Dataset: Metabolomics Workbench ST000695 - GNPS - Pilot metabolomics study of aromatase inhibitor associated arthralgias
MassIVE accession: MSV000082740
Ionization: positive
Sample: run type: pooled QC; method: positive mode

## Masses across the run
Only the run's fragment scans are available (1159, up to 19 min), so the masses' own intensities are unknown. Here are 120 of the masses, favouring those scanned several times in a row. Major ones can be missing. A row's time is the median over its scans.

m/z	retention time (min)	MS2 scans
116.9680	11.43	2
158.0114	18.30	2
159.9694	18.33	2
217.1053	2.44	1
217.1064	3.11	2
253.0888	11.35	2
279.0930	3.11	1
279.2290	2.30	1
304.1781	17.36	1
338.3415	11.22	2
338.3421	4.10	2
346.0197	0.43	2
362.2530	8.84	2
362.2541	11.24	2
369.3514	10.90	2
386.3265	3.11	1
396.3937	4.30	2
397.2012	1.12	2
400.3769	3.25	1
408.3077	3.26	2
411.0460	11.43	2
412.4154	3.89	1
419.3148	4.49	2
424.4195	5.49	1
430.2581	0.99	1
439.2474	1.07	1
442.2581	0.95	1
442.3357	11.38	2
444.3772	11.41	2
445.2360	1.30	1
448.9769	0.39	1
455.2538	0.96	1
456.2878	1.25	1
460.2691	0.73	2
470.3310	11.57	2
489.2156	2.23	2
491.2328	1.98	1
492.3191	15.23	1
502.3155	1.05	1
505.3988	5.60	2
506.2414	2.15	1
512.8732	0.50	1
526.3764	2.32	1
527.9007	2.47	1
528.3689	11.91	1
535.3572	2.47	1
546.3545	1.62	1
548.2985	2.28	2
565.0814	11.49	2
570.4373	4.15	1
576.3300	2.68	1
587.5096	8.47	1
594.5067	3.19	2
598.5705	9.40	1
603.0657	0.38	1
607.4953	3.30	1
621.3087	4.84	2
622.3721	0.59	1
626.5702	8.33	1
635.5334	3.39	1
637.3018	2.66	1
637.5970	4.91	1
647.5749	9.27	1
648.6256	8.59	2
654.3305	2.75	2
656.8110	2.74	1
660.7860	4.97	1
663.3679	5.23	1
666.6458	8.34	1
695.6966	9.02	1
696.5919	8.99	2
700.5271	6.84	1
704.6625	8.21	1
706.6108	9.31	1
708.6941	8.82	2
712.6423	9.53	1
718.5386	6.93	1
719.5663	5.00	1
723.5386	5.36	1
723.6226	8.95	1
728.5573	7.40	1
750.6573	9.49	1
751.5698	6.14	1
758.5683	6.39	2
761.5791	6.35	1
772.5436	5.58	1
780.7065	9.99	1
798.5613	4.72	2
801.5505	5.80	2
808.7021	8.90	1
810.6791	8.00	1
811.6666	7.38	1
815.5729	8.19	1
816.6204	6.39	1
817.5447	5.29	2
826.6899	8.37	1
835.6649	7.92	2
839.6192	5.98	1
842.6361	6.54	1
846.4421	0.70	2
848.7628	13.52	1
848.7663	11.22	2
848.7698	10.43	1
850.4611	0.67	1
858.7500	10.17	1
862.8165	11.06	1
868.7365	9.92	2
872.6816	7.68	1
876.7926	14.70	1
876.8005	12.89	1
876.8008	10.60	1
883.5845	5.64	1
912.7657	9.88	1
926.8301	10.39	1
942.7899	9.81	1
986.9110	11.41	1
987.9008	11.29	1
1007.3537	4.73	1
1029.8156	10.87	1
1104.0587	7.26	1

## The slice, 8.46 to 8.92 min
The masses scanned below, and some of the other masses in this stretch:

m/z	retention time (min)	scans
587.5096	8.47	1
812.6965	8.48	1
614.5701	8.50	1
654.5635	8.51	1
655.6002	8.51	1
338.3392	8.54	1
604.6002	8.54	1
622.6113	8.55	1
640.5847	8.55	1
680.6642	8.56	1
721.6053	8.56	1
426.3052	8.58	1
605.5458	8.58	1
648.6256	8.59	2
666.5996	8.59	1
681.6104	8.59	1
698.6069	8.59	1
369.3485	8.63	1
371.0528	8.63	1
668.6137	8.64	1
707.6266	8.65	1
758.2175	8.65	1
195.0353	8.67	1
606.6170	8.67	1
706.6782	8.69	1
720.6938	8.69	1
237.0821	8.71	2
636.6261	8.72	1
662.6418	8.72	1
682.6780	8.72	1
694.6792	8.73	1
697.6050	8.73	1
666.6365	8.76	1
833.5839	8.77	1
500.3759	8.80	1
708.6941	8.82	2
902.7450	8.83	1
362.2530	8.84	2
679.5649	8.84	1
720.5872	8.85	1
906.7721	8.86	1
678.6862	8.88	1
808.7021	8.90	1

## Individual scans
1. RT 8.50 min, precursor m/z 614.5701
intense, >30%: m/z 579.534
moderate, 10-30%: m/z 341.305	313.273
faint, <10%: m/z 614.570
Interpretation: Likely formula C37H72O5 ([M+NH4]+, ion C37H76NO5+). Estimated probability 0.90. Likely class: Glycerolipids.
Annotated peaks:
- 313.273 = C19H37O3+
- 341.305 = C21H41O3+
- 579.534 = C37H71O4+ loss of H2O + NH3
- 614.570 = C37H76NO5+ (precursor)

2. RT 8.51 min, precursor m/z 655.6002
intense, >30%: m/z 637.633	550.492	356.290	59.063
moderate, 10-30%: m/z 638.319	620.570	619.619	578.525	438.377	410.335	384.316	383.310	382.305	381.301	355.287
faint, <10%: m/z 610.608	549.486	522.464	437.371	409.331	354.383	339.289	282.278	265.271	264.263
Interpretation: Ion formula probably C39H79N2O5+. This ion alone may not settle the call.

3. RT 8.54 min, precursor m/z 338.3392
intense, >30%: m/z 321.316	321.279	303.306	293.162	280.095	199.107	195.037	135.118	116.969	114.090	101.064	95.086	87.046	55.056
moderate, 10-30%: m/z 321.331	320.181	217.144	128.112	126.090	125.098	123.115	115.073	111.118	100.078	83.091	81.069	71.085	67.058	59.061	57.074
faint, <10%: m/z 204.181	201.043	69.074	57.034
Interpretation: By mass alone: 135.118 C10H15+, 111.118 C8H15+, 95.086 C7H11+, 71.085 C5H11+, 59.061 C2H7N2+. No confident formula. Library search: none.

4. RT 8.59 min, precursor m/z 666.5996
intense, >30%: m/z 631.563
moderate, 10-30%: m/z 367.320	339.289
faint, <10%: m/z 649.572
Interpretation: Likely formula C41H76O5 ([M+NH4]+, ion C41H80NO5+). Estimated probability 0.99. Likely class: Glycerolipids.
Annotated peaks:
- 339.289 = C21H39O3+
- 367.320 = C23H43O3+
- 631.563 = C41H75O4+ loss of H2O + NH3

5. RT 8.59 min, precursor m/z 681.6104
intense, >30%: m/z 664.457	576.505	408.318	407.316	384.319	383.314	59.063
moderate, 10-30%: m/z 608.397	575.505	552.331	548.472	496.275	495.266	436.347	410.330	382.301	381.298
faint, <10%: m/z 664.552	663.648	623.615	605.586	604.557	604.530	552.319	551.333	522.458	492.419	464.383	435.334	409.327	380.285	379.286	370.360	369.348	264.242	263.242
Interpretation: Ion formula probably C41H81N2O5+. A better scan would help confirm this.

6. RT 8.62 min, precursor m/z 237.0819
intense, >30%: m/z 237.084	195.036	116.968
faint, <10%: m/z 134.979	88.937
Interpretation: Reads as inorganic or metal-containing ion. Estimated probability 0.93.

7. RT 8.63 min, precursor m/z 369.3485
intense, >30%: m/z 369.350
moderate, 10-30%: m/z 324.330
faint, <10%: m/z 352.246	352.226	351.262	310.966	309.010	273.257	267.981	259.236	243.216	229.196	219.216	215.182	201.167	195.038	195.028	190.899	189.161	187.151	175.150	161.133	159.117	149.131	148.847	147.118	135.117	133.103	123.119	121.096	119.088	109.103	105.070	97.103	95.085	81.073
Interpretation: Ion formula probably C27H45+. A better scan would help confirm this.

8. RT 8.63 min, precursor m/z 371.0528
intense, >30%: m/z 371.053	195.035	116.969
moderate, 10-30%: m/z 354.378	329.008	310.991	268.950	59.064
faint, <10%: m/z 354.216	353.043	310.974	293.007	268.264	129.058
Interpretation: Reads as metal adduct ion. A better scan would help confirm this. Estimated probability 0.75.

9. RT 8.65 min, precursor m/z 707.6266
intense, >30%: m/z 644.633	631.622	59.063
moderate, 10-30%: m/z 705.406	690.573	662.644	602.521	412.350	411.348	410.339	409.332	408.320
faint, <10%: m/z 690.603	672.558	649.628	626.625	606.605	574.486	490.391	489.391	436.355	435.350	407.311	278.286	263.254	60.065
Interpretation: The ion is C43H83N2O5+. This ion alone may not settle the call.

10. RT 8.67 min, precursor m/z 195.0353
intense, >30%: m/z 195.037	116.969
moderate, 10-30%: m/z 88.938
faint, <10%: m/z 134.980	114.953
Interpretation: Reads as inorganic or metal-containing ion. Estimated probability 0.80.

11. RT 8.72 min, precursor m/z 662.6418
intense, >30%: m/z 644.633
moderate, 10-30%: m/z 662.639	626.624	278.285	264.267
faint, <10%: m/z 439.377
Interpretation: A weak lead: Cer 43:2;O2, C43H83NO3, [M+H]+. Estimated probability 0.58.
Annotated peaks:
- 264.267 = C18H34N+
- 278.285 = C19H36N+
- 626.624 = C43H80NO+ loss of 2 H2O
- 644.633 = C43H82NO2+ loss of H2O
- 662.639 = C43H84NO3+ (precursor)

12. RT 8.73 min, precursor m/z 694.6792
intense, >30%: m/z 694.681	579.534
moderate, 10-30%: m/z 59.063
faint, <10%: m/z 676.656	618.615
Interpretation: Reads as inorganic or metal-containing ion. Estimated probability 0.80.

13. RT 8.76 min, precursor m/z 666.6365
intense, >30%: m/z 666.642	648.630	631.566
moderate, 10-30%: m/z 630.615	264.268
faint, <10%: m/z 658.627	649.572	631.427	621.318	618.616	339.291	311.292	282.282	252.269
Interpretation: Neutral losses: H2O to 648.630, 2 H2O to 630.615. No confident formula. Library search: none.

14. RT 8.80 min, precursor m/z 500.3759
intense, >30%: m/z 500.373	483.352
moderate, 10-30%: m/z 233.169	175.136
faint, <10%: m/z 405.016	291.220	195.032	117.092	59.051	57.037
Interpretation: Neutral losses: NH3 to 483.352. By mass alone: 117.092 C6H13O2+. No confident formula. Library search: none.

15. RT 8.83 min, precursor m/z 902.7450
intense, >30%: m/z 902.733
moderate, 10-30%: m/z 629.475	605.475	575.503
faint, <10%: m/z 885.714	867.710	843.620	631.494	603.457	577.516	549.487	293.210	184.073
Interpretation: Ion formula probably C55H100NO8+.
Annotated peaks:
- 293.210 = C18H29O3+
- 549.487 = C35H65O4+
- 575.503 = C37H67O4+
- 605.475 = C37H65O6+
- 629.475 = C39H65O6+
- 631.494 = C39H67O6+
- 867.710 = C55H95O7+ loss of H2O + NH3
- 885.714 = C55H97O8+ loss of NH3

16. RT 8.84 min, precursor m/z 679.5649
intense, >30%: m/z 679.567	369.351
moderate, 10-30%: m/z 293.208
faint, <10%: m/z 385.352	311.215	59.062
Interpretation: Ion formula probably C45H75O4+. Estimated probability 0.72. Likely class: Steroids and steroid derivatives. A better scan would help confirm this.
Annotated peaks:
- 369.351 = C27H45+
- 679.567 = C45H75O4+ (precursor)

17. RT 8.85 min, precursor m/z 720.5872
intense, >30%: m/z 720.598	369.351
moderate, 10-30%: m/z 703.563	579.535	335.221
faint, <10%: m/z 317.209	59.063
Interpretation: Tentatively CCCCCC(O)C=CC1C(=O)C=CC1CC=CCCCC(=O)OC1CCC2(C)C(=CCC3C2CCC2(C)C(C(C)CCCC(C)C)CCC32)C1 (C47H74O4, [M+NH4]+). Estimated probability 0.60. Likely class: Steroids and steroid derivatives.
Ranked candidates for C47H74O4 [M+NH4]+:
- CCCCCC(O)C=CC1C(=O)C=CC1CC=CCCCC(=O)OC1CCC2(C)C(=CCC3C2CCC2(C)C(C(C)CCCC(C)C)CCC32)C1, p=60%
- something else, p=40%
Annotated peaks:
- 335.221 = C20H31O4+
- 369.351 = C27H45+
- 579.535 = C37H71O4+
- 703.563 = C47H75O4+ loss of NH3
- 720.598 = C47H78NO4+ (precursor)

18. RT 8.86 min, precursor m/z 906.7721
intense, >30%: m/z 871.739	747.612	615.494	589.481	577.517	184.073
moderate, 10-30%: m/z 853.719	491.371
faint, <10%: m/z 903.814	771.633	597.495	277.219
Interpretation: Neutral losses: H2O + NH3 to 871.739. No confident formula. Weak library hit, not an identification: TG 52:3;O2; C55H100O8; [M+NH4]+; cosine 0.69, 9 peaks. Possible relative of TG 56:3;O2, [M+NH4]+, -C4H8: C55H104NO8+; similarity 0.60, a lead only.

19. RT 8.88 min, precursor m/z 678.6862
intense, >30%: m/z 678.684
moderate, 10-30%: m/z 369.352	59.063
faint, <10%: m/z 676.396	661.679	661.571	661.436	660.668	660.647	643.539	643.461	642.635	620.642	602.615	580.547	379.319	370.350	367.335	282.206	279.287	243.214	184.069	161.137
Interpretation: Reads as inorganic or metal-containing ion. A better scan would help confirm this. Estimated probability 0.75.

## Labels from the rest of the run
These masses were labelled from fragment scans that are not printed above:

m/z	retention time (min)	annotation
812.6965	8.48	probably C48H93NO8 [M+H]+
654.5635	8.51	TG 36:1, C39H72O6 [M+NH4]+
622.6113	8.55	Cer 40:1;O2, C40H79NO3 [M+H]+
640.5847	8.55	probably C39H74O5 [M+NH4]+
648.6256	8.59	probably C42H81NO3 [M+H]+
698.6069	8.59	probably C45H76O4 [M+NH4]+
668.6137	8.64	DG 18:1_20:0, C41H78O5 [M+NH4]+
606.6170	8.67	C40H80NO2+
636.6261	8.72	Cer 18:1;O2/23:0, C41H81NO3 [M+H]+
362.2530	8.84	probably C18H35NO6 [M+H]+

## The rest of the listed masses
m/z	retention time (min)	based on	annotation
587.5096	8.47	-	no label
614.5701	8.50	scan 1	probably C37H72O5 [M+NH4]+
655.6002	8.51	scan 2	tentatively C39H79N2O5+
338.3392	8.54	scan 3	no label
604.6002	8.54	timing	probably [M+H-H2O]+ of the molecule that gives 622.6113 (Cer 40:1;O2)
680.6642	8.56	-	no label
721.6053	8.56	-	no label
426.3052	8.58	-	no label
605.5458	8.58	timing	probably [M+H-H2O]+ of the molecule that gives 640.5847 (C39H74O5)
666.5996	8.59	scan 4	probably C41H76O5 [M+NH4]+
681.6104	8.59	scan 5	tentatively C41H81N2O5+
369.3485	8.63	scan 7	tentatively C27H45+
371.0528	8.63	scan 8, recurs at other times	probably a metal adduct ion (perhaps background, or a peak's tail)
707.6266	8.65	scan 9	probably C43H83N2O5+
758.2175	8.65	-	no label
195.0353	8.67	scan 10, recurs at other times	probably an inorganic or metal-containing ion (perhaps background, or a peak's tail)
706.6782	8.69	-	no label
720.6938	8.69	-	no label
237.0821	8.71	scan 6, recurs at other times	probably an inorganic or metal-containing ion (perhaps background, or a peak's tail)
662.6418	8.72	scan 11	tentatively Cer 43:2;O2, C43H83NO3 [M+H]+
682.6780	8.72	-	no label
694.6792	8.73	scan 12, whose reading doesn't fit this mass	no label
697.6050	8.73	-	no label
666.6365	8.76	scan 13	no label
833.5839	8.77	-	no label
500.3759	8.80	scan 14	no label
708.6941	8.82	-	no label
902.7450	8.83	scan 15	tentatively C55H100NO8+
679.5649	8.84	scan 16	tentatively C45H75O4+
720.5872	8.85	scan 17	tentatively CCCCCC(O)C=CC1C(=O)C=CC1CC=CCCCC(=O)OC1CCC2(C)C(=CCC3C2CCC2(C)C(C(C)CCCC(C)C)CCC32)C1, C47H74O4 [M+NH4]+
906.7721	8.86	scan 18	no label
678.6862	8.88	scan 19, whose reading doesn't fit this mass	no label
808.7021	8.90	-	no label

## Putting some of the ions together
- At 8.55 min, 2 masses probably come from one molecule, Cer 40:1;O2 (C40H79NO3): 622.6113 [M+H]+ and 604.6002 [M+H-H2O]+.
- At 8.55 min, 2 masses probably come from one molecule, C39H74O5: 640.5847 [M+NH4]+ and 605.5458 [M+H-H2O]+.